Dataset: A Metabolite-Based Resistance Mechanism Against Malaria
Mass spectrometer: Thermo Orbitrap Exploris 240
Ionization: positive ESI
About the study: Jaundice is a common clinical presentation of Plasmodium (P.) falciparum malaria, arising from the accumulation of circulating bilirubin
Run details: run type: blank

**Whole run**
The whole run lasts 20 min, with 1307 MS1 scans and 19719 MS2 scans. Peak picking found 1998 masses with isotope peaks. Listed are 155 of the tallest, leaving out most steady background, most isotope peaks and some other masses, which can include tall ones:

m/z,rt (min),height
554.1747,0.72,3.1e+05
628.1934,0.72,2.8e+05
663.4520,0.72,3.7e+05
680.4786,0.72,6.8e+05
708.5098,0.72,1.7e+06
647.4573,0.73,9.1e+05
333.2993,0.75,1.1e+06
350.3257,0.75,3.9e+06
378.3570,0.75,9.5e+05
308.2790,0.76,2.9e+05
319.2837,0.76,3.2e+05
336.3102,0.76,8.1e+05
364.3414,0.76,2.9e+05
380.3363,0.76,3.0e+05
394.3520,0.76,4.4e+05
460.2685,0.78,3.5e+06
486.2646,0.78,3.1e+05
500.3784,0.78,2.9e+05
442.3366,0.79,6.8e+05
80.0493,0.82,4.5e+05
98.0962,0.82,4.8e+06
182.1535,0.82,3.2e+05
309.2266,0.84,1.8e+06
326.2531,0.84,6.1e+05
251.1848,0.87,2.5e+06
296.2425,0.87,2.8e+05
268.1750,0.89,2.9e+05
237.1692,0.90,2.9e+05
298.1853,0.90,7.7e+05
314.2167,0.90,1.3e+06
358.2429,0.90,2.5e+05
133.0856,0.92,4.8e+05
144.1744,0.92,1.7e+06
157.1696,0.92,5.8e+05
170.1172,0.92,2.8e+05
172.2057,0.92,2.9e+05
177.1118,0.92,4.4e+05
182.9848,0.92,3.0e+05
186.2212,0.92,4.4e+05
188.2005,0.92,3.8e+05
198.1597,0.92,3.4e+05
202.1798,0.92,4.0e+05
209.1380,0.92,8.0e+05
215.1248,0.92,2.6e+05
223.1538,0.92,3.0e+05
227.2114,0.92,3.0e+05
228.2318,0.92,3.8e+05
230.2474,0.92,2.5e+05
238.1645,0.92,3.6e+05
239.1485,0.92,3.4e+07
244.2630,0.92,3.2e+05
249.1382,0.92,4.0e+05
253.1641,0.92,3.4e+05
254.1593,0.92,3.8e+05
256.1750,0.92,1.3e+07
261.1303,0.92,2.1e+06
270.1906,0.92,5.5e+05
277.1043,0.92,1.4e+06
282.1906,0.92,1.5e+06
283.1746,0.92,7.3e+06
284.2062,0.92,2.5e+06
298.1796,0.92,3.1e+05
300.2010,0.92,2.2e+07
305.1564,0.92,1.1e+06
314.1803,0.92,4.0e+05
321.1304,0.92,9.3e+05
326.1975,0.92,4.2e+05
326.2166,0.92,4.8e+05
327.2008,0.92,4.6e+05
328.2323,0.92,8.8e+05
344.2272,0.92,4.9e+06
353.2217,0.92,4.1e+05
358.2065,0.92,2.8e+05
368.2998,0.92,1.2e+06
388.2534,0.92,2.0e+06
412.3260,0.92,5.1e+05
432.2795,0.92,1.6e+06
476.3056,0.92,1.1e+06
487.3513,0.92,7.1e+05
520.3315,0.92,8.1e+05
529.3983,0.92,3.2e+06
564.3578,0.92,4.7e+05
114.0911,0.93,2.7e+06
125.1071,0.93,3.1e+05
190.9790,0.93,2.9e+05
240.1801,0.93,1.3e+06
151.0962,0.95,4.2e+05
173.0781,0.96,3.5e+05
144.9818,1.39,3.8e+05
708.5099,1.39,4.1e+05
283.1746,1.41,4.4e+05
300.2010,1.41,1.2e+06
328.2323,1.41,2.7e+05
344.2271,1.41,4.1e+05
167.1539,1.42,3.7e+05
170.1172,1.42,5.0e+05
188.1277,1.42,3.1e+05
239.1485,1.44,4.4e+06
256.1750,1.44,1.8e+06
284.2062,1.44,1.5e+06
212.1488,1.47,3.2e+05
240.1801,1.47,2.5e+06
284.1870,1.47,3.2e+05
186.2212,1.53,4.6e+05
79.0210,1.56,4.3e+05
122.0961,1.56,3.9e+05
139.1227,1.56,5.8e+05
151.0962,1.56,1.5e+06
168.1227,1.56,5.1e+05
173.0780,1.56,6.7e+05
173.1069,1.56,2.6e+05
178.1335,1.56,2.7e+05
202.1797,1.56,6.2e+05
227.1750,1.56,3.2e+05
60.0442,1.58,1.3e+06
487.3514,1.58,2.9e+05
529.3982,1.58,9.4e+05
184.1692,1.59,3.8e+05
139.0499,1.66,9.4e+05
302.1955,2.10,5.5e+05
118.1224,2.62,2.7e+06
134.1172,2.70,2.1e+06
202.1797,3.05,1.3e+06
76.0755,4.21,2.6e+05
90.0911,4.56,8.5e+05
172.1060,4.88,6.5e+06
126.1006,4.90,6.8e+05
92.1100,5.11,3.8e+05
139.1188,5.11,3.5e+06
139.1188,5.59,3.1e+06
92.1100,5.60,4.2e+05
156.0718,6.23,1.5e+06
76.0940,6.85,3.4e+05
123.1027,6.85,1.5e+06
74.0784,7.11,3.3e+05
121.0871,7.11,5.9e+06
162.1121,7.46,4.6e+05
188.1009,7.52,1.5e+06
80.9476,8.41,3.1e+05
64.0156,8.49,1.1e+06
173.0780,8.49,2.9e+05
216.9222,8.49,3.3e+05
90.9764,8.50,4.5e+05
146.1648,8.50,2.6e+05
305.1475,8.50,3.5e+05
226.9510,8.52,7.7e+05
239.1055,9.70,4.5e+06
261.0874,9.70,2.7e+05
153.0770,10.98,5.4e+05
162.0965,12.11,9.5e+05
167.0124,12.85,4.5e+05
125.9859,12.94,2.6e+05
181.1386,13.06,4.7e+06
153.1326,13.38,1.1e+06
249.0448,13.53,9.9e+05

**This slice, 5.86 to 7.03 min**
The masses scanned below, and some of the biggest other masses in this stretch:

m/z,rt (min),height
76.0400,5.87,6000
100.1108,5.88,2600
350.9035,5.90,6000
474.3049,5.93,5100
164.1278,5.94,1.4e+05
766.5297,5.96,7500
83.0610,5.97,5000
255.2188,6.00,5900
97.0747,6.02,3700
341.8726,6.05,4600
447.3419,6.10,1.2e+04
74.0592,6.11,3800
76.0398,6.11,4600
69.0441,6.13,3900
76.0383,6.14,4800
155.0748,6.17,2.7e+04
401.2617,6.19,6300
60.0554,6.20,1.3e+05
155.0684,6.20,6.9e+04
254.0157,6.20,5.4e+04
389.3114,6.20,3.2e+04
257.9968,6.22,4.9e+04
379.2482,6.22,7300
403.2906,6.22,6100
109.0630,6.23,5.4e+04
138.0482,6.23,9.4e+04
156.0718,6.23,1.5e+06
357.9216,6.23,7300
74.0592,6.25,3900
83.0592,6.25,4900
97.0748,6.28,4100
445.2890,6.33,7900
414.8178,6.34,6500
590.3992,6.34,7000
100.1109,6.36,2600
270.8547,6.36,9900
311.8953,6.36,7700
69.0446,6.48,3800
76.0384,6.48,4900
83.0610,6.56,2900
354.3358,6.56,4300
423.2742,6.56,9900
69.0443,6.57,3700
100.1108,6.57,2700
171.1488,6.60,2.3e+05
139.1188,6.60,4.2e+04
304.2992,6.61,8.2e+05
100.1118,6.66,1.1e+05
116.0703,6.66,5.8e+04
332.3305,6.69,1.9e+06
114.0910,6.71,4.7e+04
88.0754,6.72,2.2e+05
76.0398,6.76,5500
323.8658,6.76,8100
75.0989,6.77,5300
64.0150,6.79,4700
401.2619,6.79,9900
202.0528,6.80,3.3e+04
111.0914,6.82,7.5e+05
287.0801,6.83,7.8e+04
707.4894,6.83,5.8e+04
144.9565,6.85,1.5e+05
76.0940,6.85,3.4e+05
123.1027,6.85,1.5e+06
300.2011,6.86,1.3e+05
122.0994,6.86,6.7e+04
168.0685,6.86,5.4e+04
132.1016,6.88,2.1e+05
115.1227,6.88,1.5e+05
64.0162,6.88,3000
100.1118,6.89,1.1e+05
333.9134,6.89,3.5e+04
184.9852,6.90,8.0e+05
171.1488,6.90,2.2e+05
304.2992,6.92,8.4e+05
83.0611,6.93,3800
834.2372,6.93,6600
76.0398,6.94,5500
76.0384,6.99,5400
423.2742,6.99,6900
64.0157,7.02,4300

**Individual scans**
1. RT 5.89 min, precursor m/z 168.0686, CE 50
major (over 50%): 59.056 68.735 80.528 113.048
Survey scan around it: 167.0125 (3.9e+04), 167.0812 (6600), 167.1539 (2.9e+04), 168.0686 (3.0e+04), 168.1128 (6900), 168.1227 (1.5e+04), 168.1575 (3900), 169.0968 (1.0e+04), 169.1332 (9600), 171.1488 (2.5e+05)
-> Ion formula C5H14NO3S+; adduct and structure open. This ion alone may not settle the call. Some main peaks are unassigned, so the spectrum may be mixed. The spectrum may be mixed.

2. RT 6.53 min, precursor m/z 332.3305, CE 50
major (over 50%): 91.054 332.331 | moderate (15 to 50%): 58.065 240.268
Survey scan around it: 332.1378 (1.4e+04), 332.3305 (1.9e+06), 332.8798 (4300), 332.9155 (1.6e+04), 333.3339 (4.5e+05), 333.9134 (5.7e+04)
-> [M]+ of C23H42N: Benzyl-dimethyl-tetradecylammonium, CCCCCCCCCCCCCC[N+](C)(C)Cc1ccccc1, or an isomer much like it. (p = 0.97). Class: Benzene and substituted derivatives.
Fragment ions: m/z 58.065 C3H8N+; m/z 91.054 C7H7+; m/z 240.268 C16H34N+ (loss of C7H8); m/z 332.331 C23H42N+ precursor

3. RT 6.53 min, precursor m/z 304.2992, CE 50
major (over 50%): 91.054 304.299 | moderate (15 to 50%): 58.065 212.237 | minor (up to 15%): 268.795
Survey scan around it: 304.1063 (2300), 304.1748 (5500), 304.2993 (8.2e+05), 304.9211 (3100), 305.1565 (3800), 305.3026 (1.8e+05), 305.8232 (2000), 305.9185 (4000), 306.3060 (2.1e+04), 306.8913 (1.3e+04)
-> [M]+ of C21H38N: Benzododecinium, CCCCCCCCCCCC[N+](C)(C)Cc1ccccc1, or an isomer much like it. (p = 0.97). Class: Benzene and substituted derivatives.
Fragment ions: m/z 58.065 C3H8N+; m/z 91.054 C7H7+; m/z 212.237 C14H30N+ (loss of C7H8); m/z 304.299 C21H38N+ precursor

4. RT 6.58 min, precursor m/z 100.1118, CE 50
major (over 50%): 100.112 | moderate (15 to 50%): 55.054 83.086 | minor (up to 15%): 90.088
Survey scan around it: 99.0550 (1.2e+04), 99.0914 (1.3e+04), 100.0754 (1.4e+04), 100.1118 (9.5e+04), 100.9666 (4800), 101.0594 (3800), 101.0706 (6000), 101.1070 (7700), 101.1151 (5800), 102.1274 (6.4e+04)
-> Ion formula C6H14N+; adduct and structure open. (p = 0.99).
Fragment ions: m/z 55.054 C4H7+ (loss of C2H7N); m/z 83.086 C6H11+ (loss of NH3); m/z 100.112 C6H14N+ precursor

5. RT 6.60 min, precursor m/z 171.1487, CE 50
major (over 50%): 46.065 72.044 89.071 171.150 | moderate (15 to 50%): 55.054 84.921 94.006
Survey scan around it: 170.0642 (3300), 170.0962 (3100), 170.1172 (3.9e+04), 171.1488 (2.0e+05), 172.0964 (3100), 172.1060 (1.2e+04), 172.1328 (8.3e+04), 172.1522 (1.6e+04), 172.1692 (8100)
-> Best structure, with high confidence: 3-Cyclohexyl-1,1-dimethylurea, CN(C)C(=O)NC1CCCCC1 (C9H18N2O, [M+H]+). (p = 0.90).
Ranked candidates for C9H18N2O [M+H]+: 3-Cyclohexyl-1,1-dimethylurea, CN(C)C(=O)NC1CCCCC1 0.90; not listed 0.10
Fragment ions: m/z 46.065 C2H8N+ (loss of C7H11NO); m/z 55.054 C4H7+ (loss of C5H12N2O); m/z 72.044 C3H6NO+ (loss of C6H13N); m/z 89.071 C3H9N2O+ (loss of C6H10); m/z 171.150 C9H19N2O+ precursor

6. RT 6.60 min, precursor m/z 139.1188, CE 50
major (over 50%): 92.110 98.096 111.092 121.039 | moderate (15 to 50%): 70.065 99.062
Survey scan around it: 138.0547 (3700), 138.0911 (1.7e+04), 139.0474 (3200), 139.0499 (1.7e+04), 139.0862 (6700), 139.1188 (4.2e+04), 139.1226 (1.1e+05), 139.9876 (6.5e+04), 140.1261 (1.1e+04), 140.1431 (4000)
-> No annotation. The spectrum may be mixed.

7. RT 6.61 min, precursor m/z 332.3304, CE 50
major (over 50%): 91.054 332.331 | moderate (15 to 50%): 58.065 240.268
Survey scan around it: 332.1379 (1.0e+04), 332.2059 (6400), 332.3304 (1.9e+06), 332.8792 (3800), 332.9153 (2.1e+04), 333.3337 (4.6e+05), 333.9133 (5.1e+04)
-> Ion formula C23H42N+; adduct and structure open. (p = 1.00).
Fragment ions: m/z 58.065 C3H8N+; m/z 91.054 C7H7+; m/z 240.268 C16H34N+ (loss of C7H8); m/z 332.331 C23H42N+ precursor

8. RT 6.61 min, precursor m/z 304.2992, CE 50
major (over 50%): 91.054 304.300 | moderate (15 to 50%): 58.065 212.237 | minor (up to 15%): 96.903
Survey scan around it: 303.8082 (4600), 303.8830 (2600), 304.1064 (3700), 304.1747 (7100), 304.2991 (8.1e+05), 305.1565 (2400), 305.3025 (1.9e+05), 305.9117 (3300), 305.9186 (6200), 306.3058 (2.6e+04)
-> [M]+ of C21H38N: Benzododecinium, CCCCCCCCCCCC[N+](C)(C)Cc1ccccc1, or an isomer much like it. (p = 0.97).
Fragment ions: m/z 58.065 C3H8N+; m/z 91.054 C7H7+; m/z 212.237 C14H30N+ (loss of C7H8); m/z 304.300 C21H38N+ precursor

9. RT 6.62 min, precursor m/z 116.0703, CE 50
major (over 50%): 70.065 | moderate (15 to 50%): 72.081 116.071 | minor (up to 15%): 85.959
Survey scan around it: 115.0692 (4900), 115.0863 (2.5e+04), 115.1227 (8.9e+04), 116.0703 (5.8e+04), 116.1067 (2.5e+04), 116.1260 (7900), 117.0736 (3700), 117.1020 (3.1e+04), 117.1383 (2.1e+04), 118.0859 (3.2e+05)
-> Ion formula C5H10NO2+; adduct and structure open. (p = 1.00).
Ranked candidates for C5H9NO2 [M+H]+: Proline, O=C(O)C1CCCN1 0.26; 3-amino-4,4-dimethyloxetan-2-one, CC1(C)OC(=O)C1N 0.03; Allylglycine, C=CCC(N)C(=O)O 0.03; not listed 0.68
Fragment ions: m/z 70.065 C4H8N+ (loss of CH2O2); m/z 72.081 C4H10N+ (loss of CO2); m/z 116.071 C5H10NO2+ precursor

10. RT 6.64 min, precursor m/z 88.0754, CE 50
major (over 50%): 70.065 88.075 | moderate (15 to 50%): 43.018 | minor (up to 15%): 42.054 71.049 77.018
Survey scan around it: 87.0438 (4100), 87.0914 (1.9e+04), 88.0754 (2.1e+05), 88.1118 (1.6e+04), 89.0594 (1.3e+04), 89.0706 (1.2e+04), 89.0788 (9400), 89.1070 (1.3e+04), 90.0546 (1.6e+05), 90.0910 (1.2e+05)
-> Ion C4H10NO+, likely [M+H]+ of C4H9NO; structure open. (p = 0.94).
Ranked candidates for C4H9NO [M+H]+: 3-aminobutan-2-one, CC(=O)C(C)N 0.23; 4-iminobutan-2-ol, CC(O)CC=N 0.03; not listed 0.74
Fragment ions: m/z 43.018 C2H3O+ (loss of C2H7N); m/z 70.065 C4H8N+ (loss of H2O); m/z 71.049 C4H7O+ (loss of NH3); m/z 88.075 C4H10NO+ precursor

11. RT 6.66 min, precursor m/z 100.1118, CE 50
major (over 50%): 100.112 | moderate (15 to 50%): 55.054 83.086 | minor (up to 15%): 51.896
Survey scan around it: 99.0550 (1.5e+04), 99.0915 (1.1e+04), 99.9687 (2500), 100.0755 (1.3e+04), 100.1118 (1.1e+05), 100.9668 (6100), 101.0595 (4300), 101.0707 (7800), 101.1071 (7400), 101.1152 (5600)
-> Ion formula C6H14N+; adduct and structure open. (p = 1.00).
Fragment ions: m/z 55.054 C4H7+ (loss of C2H7N); m/z 83.086 C6H11+ (loss of NH3); m/z 100.112 C6H14N+ precursor

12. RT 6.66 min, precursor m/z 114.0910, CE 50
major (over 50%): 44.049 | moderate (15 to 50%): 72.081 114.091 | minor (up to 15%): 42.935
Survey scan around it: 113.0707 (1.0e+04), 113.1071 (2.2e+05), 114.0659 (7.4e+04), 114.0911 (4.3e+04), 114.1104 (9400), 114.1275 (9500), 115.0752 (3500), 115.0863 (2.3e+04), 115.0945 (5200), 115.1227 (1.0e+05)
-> Ion formula C6H12NO+; adduct and structure open. (p = 0.91).
Fragment ions: m/z 44.049 C2H6N+ (loss of C4H6O); m/z 72.081 C4H10N+ (loss of C2H2O); m/z 114.091 C6H12NO+ precursor

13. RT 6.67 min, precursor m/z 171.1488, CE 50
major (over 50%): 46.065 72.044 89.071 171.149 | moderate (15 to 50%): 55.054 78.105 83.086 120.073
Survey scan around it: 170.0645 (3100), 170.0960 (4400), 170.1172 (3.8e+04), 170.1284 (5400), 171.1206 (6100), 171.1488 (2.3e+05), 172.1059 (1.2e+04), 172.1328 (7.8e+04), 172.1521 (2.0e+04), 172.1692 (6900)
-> Best structure, with high confidence: 3-Cyclohexyl-1,1-dimethylurea, CN(C)C(=O)NC1CCCCC1 (C9H18N2O, [M+H]+). (p = 0.92).
Ranked candidates for C9H18N2O [M+H]+: 3-Cyclohexyl-1,1-dimethylurea, CN(C)C(=O)NC1CCCCC1 0.92; not listed 0.08
Fragment ions: m/z 46.065 C2H8N+ (loss of C7H11NO); m/z 55.054 C4H7+ (loss of C5H12N2O); m/z 72.044 C3H6NO+ (loss of C6H13N); m/z 83.086 C6H11+ (piece *C1CCCCC1); m/z 89.071 C3H9N2O+ (loss of C6H10); m/z 171.149 C9H19N2O+ precursor

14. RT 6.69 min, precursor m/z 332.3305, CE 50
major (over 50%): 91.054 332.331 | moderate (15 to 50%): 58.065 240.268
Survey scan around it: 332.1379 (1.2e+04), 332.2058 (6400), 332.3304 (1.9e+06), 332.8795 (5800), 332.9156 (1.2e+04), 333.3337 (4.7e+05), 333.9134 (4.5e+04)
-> Ion formula C23H42N+; adduct and structure open. (p = 1.00).
Fragment ions: m/z 58.065 C3H8N+; m/z 91.054 C7H7+; m/z 240.268 C16H34N+ (loss of C7H8); m/z 332.331 C23H42N+ precursor

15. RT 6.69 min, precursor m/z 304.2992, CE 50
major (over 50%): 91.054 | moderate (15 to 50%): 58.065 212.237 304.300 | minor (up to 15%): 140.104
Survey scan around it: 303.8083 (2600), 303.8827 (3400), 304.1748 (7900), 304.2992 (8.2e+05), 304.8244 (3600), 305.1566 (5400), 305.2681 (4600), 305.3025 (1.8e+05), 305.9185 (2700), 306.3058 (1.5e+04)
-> [M]+ of C21H38N: Benzododecinium, CCCCCCCCCCCC[N+](C)(C)Cc1ccccc1, or an isomer much like it. (p = 0.97). Class: Benzene and substituted derivatives.
Fragment ions: m/z 58.065 C3H8N+; m/z 91.054 C7H7+; m/z 212.237 C14H30N+ (loss of C7H8); m/z 304.300 C21H38N+ precursor

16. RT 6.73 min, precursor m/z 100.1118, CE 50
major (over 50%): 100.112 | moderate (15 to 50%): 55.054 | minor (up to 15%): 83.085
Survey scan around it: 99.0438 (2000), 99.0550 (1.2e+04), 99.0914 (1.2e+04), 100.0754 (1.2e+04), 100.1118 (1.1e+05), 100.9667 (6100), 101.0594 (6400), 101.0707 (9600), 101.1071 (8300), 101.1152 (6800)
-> Ion formula C6H14N+; adduct and structure open. (p = 1.00).
Fragment ions: m/z 55.054 C4H7+ (loss of C2H7N); m/z 83.085 C6H11+ (loss of NH3); m/z 100.112 C6H14N+ precursor

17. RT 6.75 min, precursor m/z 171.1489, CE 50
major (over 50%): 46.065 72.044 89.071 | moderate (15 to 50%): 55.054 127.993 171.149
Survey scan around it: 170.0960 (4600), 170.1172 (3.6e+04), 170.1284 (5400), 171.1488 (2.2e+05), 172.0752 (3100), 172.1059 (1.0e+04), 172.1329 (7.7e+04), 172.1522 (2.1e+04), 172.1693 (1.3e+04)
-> Ion C9H19N2O+, likely [M+H]+ of C9H18N2O; structure open. (p = 0.99).
Ranked candidates for C9H18N2O [M+H]+: 3-Cyclohexyl-1,1-dimethylurea, CN(C)C(=O)NC1CCCCC1 0.31; not listed 0.69
Fragment ions: m/z 46.065 C2H8N+ (loss of C7H11NO); m/z 55.054 C4H7+ (loss of C5H12N2O); m/z 72.044 C3H6NO+ (loss of C6H13N); m/z 89.071 C3H9N2O+ (loss of C6H10); m/z 171.149 C9H19N2O+ precursor

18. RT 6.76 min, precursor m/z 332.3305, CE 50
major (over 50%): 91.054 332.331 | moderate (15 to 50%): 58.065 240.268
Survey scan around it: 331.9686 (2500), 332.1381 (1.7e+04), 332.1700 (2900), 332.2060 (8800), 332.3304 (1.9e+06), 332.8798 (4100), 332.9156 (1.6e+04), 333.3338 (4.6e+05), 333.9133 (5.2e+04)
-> [M]+ of C23H42N: Benzyl-dimethyl-tetradecylammonium, CCCCCCCCCCCCCC[N+](C)(C)Cc1ccccc1, or an isomer much like it. (p = 0.97). Class: Benzene and substituted derivatives.
Fragment ions: m/z 58.065 C3H8N+; m/z 91.054 C7H7+; m/z 240.268 C16H34N+ (loss of C7H8); m/z 332.331 C23H42N+ precursor

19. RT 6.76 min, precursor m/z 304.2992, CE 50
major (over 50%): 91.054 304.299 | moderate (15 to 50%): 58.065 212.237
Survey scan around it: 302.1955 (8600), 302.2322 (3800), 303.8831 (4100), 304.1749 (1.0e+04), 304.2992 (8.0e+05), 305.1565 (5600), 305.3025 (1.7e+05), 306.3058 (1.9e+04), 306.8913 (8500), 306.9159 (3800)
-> [M]+ of C21H38N: Benzododecinium, CCCCCCCCCCCC[N+](C)(C)Cc1ccccc1, or an isomer much like it. (p = 0.97).
Fragment ions: m/z 58.065 C3H8N+; m/z 91.054 C7H7+; m/z 212.237 C14H30N+ (loss of C7H8); m/z 304.299 C21H38N+ precursor

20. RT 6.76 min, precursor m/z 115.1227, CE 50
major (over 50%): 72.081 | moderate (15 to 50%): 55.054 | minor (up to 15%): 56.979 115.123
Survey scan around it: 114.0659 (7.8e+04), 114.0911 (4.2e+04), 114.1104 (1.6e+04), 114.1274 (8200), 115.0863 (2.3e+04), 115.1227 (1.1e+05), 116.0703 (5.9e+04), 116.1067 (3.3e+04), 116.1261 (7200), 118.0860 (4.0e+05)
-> Ion formula C6H15N2+; adduct and structure open. (p = 1.00).
Fragment ions: m/z 55.054 C4H7+ (loss of C2H8N2); m/z 72.081 C4H10N+ (loss of C2H5N); m/z 115.123 C6H15N2+ precursor

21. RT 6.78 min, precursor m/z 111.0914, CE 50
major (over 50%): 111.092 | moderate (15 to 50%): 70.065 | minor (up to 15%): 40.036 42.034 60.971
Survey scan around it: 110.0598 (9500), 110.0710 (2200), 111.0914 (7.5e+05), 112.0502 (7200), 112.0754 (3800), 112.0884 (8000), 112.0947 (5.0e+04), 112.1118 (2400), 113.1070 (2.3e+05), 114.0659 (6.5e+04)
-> Ion formula C6H11N2+; adduct and structure open. (p = 0.99).
Fragment ions: m/z 42.034 C2H4N+ (loss of C4H7N); m/z 70.065 C4H8N+ (loss of C2H3N); m/z 111.092 C6H11N2+ precursor

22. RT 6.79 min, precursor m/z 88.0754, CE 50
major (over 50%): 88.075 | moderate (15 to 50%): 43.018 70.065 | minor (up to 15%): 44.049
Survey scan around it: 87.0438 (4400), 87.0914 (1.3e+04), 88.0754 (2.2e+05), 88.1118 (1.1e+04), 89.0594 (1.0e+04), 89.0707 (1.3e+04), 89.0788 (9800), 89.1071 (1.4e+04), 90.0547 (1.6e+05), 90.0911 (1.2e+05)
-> Ion C4H10NO+, likely [M+H]+ of C4H9NO; structure open. (p = 0.92).
Ranked candidates for C4H9NO [M+H]+: Dimethylacetamide, CC(=O)N(C)C 0.18; 3-aminobutan-2-one, CC(=O)C(C)N 0.05; not listed 0.77
Fragment ions: m/z 43.018 C2H3O+ (loss of C2H7N); m/z 44.049 C2H6N+ (loss of C2H4O); m/z 70.065 C4H8N+ (loss of H2O); m/z 88.075 C4H10NO+ precursor

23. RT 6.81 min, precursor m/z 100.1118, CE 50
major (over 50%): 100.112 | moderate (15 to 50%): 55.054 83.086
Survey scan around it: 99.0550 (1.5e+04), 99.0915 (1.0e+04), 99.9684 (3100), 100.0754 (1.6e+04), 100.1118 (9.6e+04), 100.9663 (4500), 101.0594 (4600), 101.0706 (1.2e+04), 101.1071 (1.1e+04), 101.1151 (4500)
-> Ion formula C6H14N+; adduct and structure open. (p = 1.00).
Fragment ions: m/z 55.054 C4H7+ (loss of C2H7N); m/z 83.086 C6H11+ (loss of NH3); m/z 100.112 C6H14N+ precursor

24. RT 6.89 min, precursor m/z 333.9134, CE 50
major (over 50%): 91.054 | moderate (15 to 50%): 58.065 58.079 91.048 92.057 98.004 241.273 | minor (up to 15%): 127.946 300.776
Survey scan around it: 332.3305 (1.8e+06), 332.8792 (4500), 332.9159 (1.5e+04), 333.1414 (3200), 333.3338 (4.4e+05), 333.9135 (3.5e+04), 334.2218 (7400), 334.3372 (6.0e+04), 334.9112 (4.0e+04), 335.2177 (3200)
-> Not annotated. The spectrum may be mixed.

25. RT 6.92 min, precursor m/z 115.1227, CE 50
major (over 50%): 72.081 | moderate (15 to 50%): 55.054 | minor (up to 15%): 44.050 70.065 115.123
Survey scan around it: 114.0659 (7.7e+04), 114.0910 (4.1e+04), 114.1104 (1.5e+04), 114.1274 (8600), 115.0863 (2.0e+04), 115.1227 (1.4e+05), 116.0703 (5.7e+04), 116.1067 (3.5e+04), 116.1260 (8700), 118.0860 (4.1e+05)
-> Ion C6H15N2+, likely [M+H]+ of C6H14N2; structure open. (p = 0.74).
Ranked candidates for C6H14N2 [M+H]+: 2,4,5-trimethylimidazolidine, CC1NC(C)C(C)N1 0.05; 2-methyl-1,3-diazepane, CC1NCCCCN1 0.04; N'-ethenylbutane-1,4-diamine, C=CNCCCCN 0.04; 2-(aziridin-1-yl)-2-methylpropan-1-amine, CC(C)(CN)N1CC1 0.03; not listed 0.84
Fragment ions: m/z 44.050 C2H6N+ (loss of C4H9N); m/z 55.054 C4H7+ (loss of C2H8N2); m/z 70.065 C4H8N+ (loss of C2H7N); m/z 72.081 C4H10N+ (loss of C2H5N); m/z 115.123 C6H15N2+ precursor

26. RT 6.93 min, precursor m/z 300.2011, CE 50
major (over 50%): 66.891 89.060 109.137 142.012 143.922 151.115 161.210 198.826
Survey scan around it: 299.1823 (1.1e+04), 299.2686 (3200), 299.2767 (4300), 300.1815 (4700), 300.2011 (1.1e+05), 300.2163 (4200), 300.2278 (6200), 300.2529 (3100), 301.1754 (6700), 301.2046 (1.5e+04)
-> Best ion formula, uncertain: C12H30NO7+. This ion alone may not settle the call. Some main peaks are unassigned, so the spectrum may be mixed.

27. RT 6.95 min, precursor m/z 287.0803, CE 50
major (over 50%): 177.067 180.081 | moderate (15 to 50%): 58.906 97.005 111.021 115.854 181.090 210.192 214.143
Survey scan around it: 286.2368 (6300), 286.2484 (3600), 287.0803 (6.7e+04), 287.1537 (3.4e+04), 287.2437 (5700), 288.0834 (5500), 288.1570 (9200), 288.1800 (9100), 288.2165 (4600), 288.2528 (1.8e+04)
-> Best ion formula, uncertain: C9H21O6P2+. This scan alone may not settle the call. Some main peaks are unassigned, so the spectrum may be mixed.

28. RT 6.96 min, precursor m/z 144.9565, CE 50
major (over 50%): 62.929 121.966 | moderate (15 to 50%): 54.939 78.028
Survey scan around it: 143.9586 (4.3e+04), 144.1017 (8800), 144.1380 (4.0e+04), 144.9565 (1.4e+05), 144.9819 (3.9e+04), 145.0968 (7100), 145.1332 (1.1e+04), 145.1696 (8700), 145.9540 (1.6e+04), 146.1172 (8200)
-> Reads as inorganic or metal-containing ion. (p = 0.80)

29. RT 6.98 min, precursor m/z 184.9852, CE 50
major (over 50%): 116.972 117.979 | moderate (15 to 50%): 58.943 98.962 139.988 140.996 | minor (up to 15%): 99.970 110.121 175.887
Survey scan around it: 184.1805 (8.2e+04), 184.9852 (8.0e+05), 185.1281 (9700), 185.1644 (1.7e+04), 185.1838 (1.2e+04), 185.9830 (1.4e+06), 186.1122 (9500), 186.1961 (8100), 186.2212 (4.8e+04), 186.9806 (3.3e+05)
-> Reads as inorganic or metal-containing ion. (p = 0.80)

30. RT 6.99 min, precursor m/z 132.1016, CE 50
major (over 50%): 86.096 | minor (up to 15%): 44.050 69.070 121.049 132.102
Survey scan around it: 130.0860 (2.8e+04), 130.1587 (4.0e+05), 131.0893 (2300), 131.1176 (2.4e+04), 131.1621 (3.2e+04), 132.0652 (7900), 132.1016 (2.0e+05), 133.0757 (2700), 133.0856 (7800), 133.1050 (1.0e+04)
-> Likely Leucine, CC(C)CC(N)C(=O)O or a close isomer (C6H13NO2, [M+H]+). (p = 0.82).
Fragment ions: m/z 44.050 C2H6N+ (loss of C4H8O2); m/z 69.070 C5H9+ (loss of CH5NO2); m/z 86.096 C5H12N+ (loss of CH2O2); m/z 132.102 C6H14NO2+ precursor

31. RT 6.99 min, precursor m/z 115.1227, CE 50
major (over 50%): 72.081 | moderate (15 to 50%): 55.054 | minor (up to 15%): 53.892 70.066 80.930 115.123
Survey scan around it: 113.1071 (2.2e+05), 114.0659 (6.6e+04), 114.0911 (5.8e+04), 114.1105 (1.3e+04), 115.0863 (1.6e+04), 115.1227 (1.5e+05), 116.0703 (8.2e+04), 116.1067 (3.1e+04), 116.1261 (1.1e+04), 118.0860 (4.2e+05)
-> Ion C6H15N2+, likely [M+H]+ of C6H14N2; structure open. (p = 0.74).
Ranked candidates for C6H14N2 [M+H]+: 2,4,5-trimethylimidazolidine, CC1NC(C)C(C)N1 0.05; 2-methyl-1,3-diazepane, CC1NCCCCN1 0.04; N'-ethenylbutane-1,4-diamine, C=CNCCCCN 0.04; 2-(aziridin-1-yl)-2-methylpropan-1-amine, CC(C)(CN)N1CC1 0.03; not listed 0.84
Fragment ions: m/z 55.054 C4H7+ (loss of C2H8N2); m/z 70.066 C4H8N+ (loss of C2H7N); m/z 72.081 C4H10N+ (loss of C2H5N); m/z 115.123 C6H15N2+ precursor

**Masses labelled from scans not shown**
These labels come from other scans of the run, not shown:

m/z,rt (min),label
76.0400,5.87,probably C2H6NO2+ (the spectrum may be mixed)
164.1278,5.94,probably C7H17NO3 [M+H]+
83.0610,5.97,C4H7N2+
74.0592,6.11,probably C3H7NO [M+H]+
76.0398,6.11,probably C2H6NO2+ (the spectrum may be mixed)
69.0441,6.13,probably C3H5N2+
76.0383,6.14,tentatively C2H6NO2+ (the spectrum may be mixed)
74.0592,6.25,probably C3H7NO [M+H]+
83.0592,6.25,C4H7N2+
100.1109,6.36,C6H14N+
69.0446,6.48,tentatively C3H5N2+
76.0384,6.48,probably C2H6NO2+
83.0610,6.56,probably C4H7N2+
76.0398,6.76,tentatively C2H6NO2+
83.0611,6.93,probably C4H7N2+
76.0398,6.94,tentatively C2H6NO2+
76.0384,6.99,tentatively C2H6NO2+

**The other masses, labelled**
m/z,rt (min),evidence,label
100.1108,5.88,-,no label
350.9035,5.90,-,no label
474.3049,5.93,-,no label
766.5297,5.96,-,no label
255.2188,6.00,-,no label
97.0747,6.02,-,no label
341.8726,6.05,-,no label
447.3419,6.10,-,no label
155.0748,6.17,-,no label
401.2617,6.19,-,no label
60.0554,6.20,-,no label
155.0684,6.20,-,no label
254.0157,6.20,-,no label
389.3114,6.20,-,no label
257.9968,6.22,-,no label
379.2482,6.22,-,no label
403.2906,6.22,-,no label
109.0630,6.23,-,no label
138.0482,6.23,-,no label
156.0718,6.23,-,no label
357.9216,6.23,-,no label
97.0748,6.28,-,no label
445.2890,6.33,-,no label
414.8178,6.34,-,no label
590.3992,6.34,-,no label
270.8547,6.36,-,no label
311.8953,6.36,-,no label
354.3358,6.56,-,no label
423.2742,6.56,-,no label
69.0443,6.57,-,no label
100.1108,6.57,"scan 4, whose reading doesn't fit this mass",no label
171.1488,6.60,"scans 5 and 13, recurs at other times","3-Cyclohexyl-1,1-dimethylurea, C9H18N2O [M+H]+ (perhaps background, or a peak's tail)"
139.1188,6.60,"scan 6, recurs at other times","no label (perhaps background, or a peak's tail)"
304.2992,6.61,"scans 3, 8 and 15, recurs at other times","Benzododecinium or an isomer, C21H38N [M]+, usually a lab contaminant (perhaps background, or a peak's tail)"
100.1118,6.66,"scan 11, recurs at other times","C6H14N+ (perhaps background, or a peak's tail)"
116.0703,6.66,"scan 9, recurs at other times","C5H10NO2+ (perhaps background, or a peak's tail)"
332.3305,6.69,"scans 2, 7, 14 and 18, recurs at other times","Benzyl-dimethyl-tetradecylammonium or an isomer, C23H42N [M]+, usually a lab contaminant (perhaps background, or a peak's tail)"
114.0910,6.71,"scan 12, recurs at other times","C6H12NO+ (perhaps background, or a peak's tail)"
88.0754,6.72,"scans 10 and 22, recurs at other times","probably C4H9NO [M+H]+ (perhaps background, or a peak's tail)"
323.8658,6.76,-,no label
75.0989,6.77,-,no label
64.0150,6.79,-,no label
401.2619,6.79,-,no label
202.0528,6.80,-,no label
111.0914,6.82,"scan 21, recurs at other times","C6H11N2+ (perhaps background, or a peak's tail)"
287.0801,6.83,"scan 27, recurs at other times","tentatively C9H21O6P2+ (the spectrum may be mixed) (perhaps background, or a peak's tail)"
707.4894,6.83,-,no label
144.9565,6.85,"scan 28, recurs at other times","probably an inorganic or metal-containing ion (perhaps background, or a peak's tail)"
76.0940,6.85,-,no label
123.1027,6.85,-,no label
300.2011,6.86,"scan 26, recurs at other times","tentatively C12H30NO7+ (the spectrum may be mixed) (perhaps background, or a peak's tail)"
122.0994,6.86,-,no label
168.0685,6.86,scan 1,probably C5H14NO3S+ (the spectrum may be mixed)
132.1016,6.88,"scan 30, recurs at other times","likely Leucine or an isomer, C6H13NO2 [M+H]+ (perhaps background, or a peak's tail)"
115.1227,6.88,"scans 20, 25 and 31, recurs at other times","probably C6H14N2 [M+H]+ (perhaps background, or a peak's tail)"
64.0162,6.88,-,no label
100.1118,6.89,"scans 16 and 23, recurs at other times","C6H14N+ (perhaps background, or a peak's tail)"
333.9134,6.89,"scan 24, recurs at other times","no label (perhaps background, or a peak's tail)"
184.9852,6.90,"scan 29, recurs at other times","probably an inorganic or metal-containing ion (perhaps background, or a peak's tail)"
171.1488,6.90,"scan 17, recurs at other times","probably C9H18N2O [M+H]+ (perhaps background, or a peak's tail)"
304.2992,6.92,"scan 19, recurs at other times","Benzododecinium or an isomer, C21H38N [M]+, usually a lab contaminant (perhaps background, or a peak's tail)"
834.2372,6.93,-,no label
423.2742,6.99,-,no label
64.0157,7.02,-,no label